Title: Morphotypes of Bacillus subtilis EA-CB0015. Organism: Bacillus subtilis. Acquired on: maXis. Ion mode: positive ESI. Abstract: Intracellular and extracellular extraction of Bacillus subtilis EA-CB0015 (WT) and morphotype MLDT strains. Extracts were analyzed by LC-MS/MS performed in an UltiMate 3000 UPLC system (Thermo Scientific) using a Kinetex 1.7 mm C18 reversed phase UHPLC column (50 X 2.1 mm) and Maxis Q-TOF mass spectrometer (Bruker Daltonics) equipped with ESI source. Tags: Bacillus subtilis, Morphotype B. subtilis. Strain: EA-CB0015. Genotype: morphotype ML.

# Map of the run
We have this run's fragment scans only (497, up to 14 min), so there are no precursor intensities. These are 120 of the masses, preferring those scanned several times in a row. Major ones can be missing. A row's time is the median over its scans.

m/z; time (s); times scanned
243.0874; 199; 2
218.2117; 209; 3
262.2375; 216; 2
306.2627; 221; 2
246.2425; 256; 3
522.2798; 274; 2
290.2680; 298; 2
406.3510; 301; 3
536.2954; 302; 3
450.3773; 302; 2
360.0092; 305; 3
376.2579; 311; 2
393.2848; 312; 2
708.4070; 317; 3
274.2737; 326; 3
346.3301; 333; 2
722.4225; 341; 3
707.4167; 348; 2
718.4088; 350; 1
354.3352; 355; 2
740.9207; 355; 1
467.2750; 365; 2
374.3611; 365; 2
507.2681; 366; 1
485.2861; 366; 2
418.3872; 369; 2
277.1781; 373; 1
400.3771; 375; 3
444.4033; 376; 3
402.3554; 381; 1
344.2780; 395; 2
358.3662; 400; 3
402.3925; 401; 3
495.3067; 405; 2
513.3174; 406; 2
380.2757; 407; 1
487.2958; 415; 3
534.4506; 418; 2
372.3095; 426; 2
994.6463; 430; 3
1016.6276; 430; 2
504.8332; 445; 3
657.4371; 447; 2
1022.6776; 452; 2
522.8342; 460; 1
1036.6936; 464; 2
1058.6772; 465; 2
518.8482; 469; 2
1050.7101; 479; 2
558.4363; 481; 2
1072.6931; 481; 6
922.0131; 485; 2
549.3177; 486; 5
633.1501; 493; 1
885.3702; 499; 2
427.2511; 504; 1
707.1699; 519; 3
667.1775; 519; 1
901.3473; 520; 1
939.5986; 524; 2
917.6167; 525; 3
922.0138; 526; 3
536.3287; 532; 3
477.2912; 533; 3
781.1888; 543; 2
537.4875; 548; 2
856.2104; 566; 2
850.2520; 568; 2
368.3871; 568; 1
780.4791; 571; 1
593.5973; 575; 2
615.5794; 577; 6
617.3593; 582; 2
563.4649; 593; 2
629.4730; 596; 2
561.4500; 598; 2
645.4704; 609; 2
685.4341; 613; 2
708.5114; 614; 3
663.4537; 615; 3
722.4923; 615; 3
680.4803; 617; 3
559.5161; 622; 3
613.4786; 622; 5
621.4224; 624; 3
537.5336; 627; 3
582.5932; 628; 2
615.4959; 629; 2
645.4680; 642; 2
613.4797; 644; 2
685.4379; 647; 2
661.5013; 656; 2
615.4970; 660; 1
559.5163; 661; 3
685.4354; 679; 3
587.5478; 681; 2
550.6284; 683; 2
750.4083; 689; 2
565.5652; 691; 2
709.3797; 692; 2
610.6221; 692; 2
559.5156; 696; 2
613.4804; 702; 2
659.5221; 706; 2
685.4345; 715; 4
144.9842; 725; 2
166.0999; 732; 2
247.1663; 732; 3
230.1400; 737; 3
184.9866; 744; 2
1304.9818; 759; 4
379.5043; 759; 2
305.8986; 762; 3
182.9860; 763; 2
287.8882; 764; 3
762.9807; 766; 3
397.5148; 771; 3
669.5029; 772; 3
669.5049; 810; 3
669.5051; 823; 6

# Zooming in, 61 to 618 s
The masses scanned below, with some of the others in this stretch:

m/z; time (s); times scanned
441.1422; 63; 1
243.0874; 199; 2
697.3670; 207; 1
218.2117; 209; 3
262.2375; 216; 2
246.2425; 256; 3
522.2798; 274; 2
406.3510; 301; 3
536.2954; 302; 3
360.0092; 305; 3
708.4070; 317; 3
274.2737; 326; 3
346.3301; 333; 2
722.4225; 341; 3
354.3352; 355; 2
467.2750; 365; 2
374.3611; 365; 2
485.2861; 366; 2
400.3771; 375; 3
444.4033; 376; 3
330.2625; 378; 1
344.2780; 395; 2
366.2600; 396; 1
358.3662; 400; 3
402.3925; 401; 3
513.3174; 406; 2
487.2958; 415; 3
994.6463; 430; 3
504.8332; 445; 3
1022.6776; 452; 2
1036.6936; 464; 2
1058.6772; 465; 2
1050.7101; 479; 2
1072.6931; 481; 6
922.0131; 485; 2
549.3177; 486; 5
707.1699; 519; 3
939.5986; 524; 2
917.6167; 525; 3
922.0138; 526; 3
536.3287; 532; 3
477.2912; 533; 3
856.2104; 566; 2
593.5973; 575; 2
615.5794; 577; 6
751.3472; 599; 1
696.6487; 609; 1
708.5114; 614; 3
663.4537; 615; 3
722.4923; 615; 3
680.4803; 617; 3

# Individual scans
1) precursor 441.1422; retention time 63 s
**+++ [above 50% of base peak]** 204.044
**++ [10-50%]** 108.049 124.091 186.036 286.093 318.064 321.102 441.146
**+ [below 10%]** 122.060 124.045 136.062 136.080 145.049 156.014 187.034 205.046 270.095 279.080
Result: [M+H]+ of C18H24N4O7S, probably Cc1cc(C)nc(NS(=O)(=O)c2ccc(NC3OC(CO)C(O)C(O)C3O)cc2)n1. Estimated probability 0.72. Likely class: Benzene and substituted derivatives.
Peak formulas, by exact mass: 441.146 = C18H25N4O7S+ precursor | 270.095 = C16H16NOS+ | 187.034 = C10H7N2S+ | 156.014 = C2H6NO7+ | 145.049 = C6H9O4+ | 136.080 = C5H14NOS+ | 122.060 = C7H8NO+ | 108.049 = C3H10NOS+
Possible structures for C18H24N4O7S [M+H]+ (probability): 72% Cc1cc(C)nc(NS(=O)(=O)c2ccc(NC3OC(CO)C(O)C(O)C3O)cc2)n1 | 28% not listed

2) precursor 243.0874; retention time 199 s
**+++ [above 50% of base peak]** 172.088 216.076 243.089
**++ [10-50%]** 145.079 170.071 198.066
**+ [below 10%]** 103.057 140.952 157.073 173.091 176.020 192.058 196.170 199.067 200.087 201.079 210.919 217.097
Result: [M+H]+, C12H10N4O2, Cc1cc2nc3[nH]c(=O)[nH]c(=O)c3nc2cc1C, lumichrome [level 2]. Belongs to Organoheterocyclic compounds / Pteridines and derivatives.
Peak formulas, by exact mass: 243.089 = C12H11N4O2+ precursor | 216.076 = C11H10N3O2+ loss of HCN | 198.066 = C11H8N3O+ loss of CH3NO | 172.088 = C10H10N3+ loss of C2HNO2 | 170.071 = C10H8N3+ loss of C2H3NO2

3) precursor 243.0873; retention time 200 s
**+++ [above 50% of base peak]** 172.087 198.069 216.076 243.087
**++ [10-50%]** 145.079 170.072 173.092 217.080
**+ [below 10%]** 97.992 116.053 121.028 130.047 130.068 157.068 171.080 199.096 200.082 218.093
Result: lumichrome, C12H10N4O2, [M+H]+, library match (level 2). SMILES Cc1cc2nc3[nH]c(=O)[nH]c(=O)c3nc2cc1C. Compound class: Pteridines and derivatives.
Peak formulas, by exact mass: 243.087 = C12H11N4O2+ precursor | 216.076 = C11H10N3O2+ loss of HCN | 200.082 = C11H10N3O+ loss of HNCO | 172.087 = C10H10N3+ loss of C2HNO2 | 170.072 = C10H8N3+ loss of C2H3NO2

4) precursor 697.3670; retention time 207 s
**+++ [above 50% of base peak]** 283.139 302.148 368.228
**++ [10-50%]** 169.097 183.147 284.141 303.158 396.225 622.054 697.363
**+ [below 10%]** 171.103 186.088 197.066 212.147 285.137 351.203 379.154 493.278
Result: C34H49N8O8+; most likely C34H48N8O8 as [M+H]+. No structure assigned. Estimated probability 0.93. Likely class: Polypeptides.
Peak formulas, by exact mass: 697.363 = C34H49N8O8+ precursor | 396.225 = C18H30N5O5+ | 302.148 = C11H20N5O5+ | 197.066 = C6H13O7+ | 186.088 = C7H12N3O3+ | 169.097 = C8H13N2O2+
Possible structures for C34H48N8O8 [M+H]+ (probability): 17% CCC(C)C(NC(=O)C(CC(N)=O)NC(=O)C(C)NC(=O)C1CCCN1)C(=O)N1CCCC1C(=O)NC(Cc1c[nH]c2ccccc12)C(=O)O (in silico) | 83% not listed

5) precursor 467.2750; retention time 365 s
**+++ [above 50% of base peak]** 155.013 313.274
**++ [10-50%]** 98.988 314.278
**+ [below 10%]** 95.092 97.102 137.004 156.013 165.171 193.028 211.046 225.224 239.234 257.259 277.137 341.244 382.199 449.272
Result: Ion formula C22H44O8P+; adduct and structure open. Estimated probability 0.95. Likely class: Glycerophospholipids.
Peak formulas, by exact mass: 313.274 = C19H37O3+ | 97.102 = C7H13+

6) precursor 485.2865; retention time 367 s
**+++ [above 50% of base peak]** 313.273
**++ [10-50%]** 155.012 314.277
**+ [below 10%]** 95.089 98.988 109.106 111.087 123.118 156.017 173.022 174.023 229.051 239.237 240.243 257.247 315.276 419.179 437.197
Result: C22H45O9P, seen as [M+H]+: LPG 16:0.
Peak formulas, by exact mass: 313.273 = C19H37O3+ | 257.247 = C16H33O2+ | 239.237 = C16H31O+ | 173.022 = C3H10O6P+

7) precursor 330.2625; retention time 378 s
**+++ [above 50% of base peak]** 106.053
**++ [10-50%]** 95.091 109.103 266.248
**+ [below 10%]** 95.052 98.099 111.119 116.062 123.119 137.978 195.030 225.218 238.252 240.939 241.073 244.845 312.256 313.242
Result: C18H36NO4+; most likely C18H35NO4 as [M+H]+. No structure assigned. Much of the strong signal is not assigned to this ion.

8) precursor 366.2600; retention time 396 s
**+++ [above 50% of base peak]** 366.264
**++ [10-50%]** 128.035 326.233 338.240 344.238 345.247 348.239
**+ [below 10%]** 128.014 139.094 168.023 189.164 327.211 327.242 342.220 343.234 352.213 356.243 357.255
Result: Ion formula C19H37NNaO4+; adduct and structure open. This ion alone may not settle the call.

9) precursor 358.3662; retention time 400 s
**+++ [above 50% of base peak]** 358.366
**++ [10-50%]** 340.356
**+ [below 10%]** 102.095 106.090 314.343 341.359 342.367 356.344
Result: Ion formula C22H48NO2+; adduct and structure open. Estimated probability 0.95.
Peak formulas, by exact mass: 358.366 = C22H48NO2+ precursor | 340.356 = C22H46NO+ loss of H2O | 314.343 = C20H44NO+ loss of C2H4O

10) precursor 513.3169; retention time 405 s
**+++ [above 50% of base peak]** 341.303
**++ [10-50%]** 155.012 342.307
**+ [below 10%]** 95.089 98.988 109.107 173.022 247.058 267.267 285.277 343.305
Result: Probably LPG 18:0, C24H49O9P, as [M+H]+. Estimated probability 0.76.
Peak formulas, by exact mass: 341.303 = C21H41O3+

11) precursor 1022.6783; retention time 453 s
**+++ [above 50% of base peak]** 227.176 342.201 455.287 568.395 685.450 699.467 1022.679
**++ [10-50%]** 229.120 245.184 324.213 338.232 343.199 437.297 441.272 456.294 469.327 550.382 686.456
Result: Surfactin B, CC(C)CCCCCCCCC1CC(=O)NC(CCC(=O)O)C(=O)NC(CC(C)C)C(=O)NC(CC(C)C)C(=O)NC(C(C)C)C(=O)NC(CC(=O)O)C(=O)NC(CC(C)C)C(=O)NC(CC(C)C)C(=O)O1 or a close isomer (C52H91N7O13, [M+H]+). Estimated probability 0.90. Likely class: Peptidomimetics.
Peak formulas, by exact mass: 1022.679 = C52H92N7O13+ precursor | 227.176 = C12H23N2O2+
Possible structures for C52H91N7O13 [M+H]+ (probability): 9% Surfactin B, CC(C)CCCCCCCCC1CC(=O)NC(CCC(=O)O)C(=O)NC(CC(C)C)C(=O)NC(CC(C)C)C(=O)NC(C(C)C)C(=O)NC(CC(=O)O)C(=O)NC(CC(C)C)C(=O)NC(CC(C)C)C(=O)O1 | 7% CCC(C)C1NC(=O)C(CC(C)C)NC(=O)C(CC(=O)O)NC(=O)C(C(C)C)NC(=O)C(CC(C)C)NC(=O)C(CC(C)C)NC(=O)C(CCC(=O)O)NC(=O)CC(CCCCCCCCC(C)C)OC1=O | 5% CCC(C)CCCCCCCC1CC(=O)NC(CCC(=O)O)C(=O)NC(CC(C)C)C(=O)NC(CC(C)C)C(=O)NC(C(C)C)C(=O)NC(CC(=O)O)C(=O)NC(CC(C)C)C(=O)NC(CC(C)C)C(=O)O1 | 79% not listed

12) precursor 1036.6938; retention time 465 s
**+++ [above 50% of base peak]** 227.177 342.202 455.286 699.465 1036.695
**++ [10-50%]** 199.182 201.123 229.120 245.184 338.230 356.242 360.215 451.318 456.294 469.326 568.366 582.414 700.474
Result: C53H94N7O13+; most likely C53H93N7O13 as [M+H]+. No structure assigned. Estimated probability 0.91. Likely class: Peptidomimetics.
Peak formulas, by exact mass: 1036.695 = C53H94N7O13+ precursor | 227.177 = C12H23N2O2+ | 201.123 = C9H17N2O3+ | 199.182 = C11H23N2O+

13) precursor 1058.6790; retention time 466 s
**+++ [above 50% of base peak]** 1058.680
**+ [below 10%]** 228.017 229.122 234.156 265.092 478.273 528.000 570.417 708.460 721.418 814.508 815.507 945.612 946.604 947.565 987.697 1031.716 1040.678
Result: Appears at about the same time as scan 12, and together they fit one molecule, C53H93N7O13, as [M+H]+ there and [M+Na]+ here. [M+Na]+ of C53H93N7O13; a weak lead is Surfactin C, CC(C)CCCCCCCCCC1CC(O)=NC(CCC(=O)O)C(O)=NC(CC(C)C)C(O)=NC(CC(C)C)C(O)=NC(C(C)C)C(O)=NC(CC(=O)O)C(O)=NC(CC(C)C)C(O)=NC(CC(C)C)C(=O)O1 or something close to it. Estimated probability 0.69. Likely class: Peptidomimetics. A better scan would help confirm this.
Peak formulas, by exact mass: 1058.680 = C53H93N7NaO13+ precursor | 234.156 = C8H20N5O3+

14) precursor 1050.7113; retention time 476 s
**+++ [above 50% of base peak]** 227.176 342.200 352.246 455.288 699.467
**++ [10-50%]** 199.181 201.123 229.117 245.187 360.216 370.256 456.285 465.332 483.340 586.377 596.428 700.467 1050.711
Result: C54H96N7O13+; most likely C54H95N7O13 as [M+H]+. No structure assigned. Estimated probability 0.98.
Peak formulas, by exact mass: 1050.711 = C54H96N7O13+ precursor | 245.187 = C12H25N2O3+ | 227.176 = C12H23N2O2+ | 201.123 = C9H17N2O3+ | 199.181 = C11H23N2O+

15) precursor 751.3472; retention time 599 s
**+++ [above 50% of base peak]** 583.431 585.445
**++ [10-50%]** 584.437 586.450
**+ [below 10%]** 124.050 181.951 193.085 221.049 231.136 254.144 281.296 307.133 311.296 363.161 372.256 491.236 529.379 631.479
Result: No confident match or formula.

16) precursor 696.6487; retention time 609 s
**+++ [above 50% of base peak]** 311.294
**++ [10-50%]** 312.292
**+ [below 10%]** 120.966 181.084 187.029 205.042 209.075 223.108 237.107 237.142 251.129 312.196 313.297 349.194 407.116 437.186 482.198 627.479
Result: Ion formula probably C43H86NO5+. Estimated probability 0.83.
Peak formulas, by exact mass: 312.292 = C19H38NO2+ | 311.294 = C20H39O2+
Possible structures for C43H86NO5 [M]+ (probability): 19% 2-hydroxyethyl-methyl-bis(2-octadecanoyloxyethyl)azanium, CCCCCCCCCCCCCCCCCC(=O)OCC[N+](C)(CCO)CCOC(=O)CCCCCCCCCCCCCCCCC | 81% not listed

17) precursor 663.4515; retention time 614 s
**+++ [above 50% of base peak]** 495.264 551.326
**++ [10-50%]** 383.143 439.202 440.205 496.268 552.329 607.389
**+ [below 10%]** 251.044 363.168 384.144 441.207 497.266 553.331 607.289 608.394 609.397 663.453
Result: [M+H]+, C42H63O4P, CC(C)(C)c1ccc(OP(=O)(Oc2ccc(C(C)(C)C)cc2C(C)(C)C)Oc2ccc(C(C)(C)C)cc2C(C)(C)C)c(C(C)(C)C)c1, Tris(2,4-di-tert-butylphenyl)phosphate [level 2].
Peak formulas, by exact mass: 663.453 = C42H64O4P+ precursor | 607.389 = C38H56O4P+ loss of C4H8 | 551.326 = C34H48O4P+ | 495.264 = C30H40O4P+ | 439.202 = C26H32O4P+ | 383.143 = C22H24O4P+

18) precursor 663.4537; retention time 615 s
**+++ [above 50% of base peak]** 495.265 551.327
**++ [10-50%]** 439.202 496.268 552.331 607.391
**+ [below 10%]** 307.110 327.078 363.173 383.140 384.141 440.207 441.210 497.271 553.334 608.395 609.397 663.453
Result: [M+H]+ of Tris(2,4-di-tert-butylphenyl)phosphate (C42H63O4P); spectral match. CC(C)(C)c1ccc(OP(=O)(Oc2ccc(C(C)(C)C)cc2C(C)(C)C)Oc2ccc(C(C)(C)C)cc2C(C)(C)C)c(C(C)(C)C)c1.
Peak formulas, by exact mass: 663.453 = C42H64O4P+ precursor | 607.391 = C38H56O4P+ loss of C4H8 | 551.327 = C34H48O4P+ | 495.265 = C30H40O4P+ | 439.202 = C26H32O4P+ | 383.140 = C22H24O4P+ | 327.078 = C18H16O4P+

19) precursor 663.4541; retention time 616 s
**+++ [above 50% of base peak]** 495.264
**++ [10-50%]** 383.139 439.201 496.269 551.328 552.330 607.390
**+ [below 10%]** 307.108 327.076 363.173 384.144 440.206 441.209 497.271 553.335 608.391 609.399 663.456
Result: Neutral formula C42H63O4P ([M+H]+); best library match Tris(2,4-di-tert-butylphenyl)phosphate, SMILES CC(C)(C)c1ccc(OP(=O)(Oc2ccc(C(C)(C)C)cc2C(C)(C)C)Oc2ccc(C(C)(C)C)cc2C(C)(C)C)c(C(C)(C)C)c1.
Peak formulas, by exact mass: 663.456 = C42H64O4P+ precursor | 607.390 = C38H56O4P+ loss of C4H8 | 551.328 = C34H48O4P+ | 495.264 = C30H40O4P+ | 439.201 = C26H32O4P+ | 383.139 = C22H24O4P+

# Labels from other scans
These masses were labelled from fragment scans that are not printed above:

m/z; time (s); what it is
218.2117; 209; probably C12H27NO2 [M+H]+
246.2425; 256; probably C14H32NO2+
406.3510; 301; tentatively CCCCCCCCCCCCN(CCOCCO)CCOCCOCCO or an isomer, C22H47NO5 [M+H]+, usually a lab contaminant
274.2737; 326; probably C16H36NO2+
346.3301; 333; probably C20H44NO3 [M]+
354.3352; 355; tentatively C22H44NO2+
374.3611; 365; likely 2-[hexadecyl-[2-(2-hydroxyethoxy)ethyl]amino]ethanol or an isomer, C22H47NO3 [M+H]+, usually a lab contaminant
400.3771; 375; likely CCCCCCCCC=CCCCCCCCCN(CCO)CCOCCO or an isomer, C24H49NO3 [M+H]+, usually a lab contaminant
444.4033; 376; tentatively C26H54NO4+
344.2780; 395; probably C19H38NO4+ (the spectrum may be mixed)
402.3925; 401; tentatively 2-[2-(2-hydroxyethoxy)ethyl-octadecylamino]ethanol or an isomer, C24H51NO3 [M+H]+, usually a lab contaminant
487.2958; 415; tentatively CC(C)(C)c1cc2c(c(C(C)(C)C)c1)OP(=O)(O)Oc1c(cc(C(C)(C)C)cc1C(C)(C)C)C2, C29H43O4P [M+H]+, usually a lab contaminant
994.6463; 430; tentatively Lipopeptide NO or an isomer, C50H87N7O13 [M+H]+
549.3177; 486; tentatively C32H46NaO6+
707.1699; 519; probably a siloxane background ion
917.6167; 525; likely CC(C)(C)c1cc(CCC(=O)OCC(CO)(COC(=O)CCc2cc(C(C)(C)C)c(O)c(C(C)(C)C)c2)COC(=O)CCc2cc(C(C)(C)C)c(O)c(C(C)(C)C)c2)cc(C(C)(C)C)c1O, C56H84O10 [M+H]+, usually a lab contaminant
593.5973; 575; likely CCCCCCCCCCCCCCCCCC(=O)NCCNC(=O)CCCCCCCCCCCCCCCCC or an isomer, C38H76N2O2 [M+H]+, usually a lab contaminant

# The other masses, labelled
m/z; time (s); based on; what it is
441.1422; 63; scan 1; likely Cc1cc(C)nc(NS(=O)(=O)c2ccc(NC3OC(CO)C(O)C(O)C3O)cc2)n1, C18H24N4O7S [M+H]+
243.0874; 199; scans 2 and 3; putatively lumichrome, C12H10N4O2 [M+H]+
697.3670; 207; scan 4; probably C34H48N8O8 [M+H]+
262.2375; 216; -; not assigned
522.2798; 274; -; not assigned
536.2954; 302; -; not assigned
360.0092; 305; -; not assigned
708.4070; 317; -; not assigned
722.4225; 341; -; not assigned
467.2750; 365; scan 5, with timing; probably [M+H-H2O]+ of the molecule that gives 485.2861 (putatively LPG 16:0)
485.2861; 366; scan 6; putatively LPG 16:0, C22H45O9P [M+H]+
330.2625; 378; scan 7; probably C18H35NO4 [M+H]+ (the spectrum may be mixed)
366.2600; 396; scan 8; probably C19H37NNaO4+
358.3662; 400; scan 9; C22H48NO2+
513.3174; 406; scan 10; likely LPG 18:0, C24H49O9P [M+H]+
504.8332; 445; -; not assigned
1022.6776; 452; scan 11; Surfactin B or an isomer, C52H91N7O13 [M+H]+
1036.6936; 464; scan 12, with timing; probably [M+H]+ of the molecule that gives 1058.6772 (tentatively Surfactin C or an isomer)
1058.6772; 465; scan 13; tentatively Surfactin C or an isomer, C53H93N7O13 [M+Na]+
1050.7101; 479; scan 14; probably C54H95N7O13 [M+H]+
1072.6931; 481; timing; probably [M+Na]+ of the molecule that gives 1050.7101 (C54H95N7O13)
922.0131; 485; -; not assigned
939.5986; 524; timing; probably [M+Na]+ of the molecule that gives 917.6167 (C56H84O10), usually a lab contaminant
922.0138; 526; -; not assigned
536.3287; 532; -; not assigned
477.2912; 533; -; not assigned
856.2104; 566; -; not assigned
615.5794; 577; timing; probably [M+Na]+ of the molecule that gives 593.5973 (C38H76N2O2), usually a lab contaminant
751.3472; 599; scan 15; not assigned
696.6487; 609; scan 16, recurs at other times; tentatively C43H86NO5+ (perhaps background, or a peak's tail)
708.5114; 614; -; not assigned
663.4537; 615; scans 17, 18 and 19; putatively Tris(2,4-di-tert-butylphenyl)phosphate, C42H63O4P [M+H]+, usually a lab contaminant
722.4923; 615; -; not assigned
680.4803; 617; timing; probably [M+NH4]+ of the molecule that gives 663.4537 (putatively Tris(2,4-di-tert-butylphenyl)phosphate), usually a lab contaminant

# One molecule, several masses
- At 366 s, 2 masses probably come from one molecule, putatively LPG 16:0 (C22H45O9P): 485.2861 [M+H]+ and 467.2750 [M+H-H2O]+.
- At 465 s, 2 masses probably come from one molecule, tentatively Surfactin C or an isomer (C53H93N7O13): 1058.6772 [M+Na]+ and 1036.6936 [M+H]+.
- At 479 s, 2 masses probably come from one molecule, C54H95N7O13: 1050.7101 [M+H]+ and 1072.6931 [M+Na]+.
- At 525 s, 2 masses probably come from one molecule, likely CC(C)(C)c1cc(CCC(=O)OCC(CO)(COC(=O)CCc2cc(C(C)(C)C)c(O)c(C(C)(C)C)c2)COC(=O)CCc2cc(C(C)(C)C)c(O)c(C(C)(C)C)c2)cc(C(C)(C)C)c1O (C56H84O10), usually a lab contaminant: 917.6167 [M+H]+ and 939.5986 [M+Na]+.
- At 575 s, 2 masses probably come from one molecule, likely CCCCCCCCCCCCCCCCCC(=O)NCCNC(=O)CCCCCCCCCCCCCCCCC or an isomer (C38H76N2O2), usually a lab contaminant: 593.5973 [M+H]+ and 615.5794 [M+Na]+.
- At 615 s, 2 masses probably come from one molecule, putatively Tris(2,4-di-tert-butylphenyl)phosphate (C42H63O4P), usually a lab contaminant: 663.4537 [M+H]+ and 680.4803 [M+NH4]+.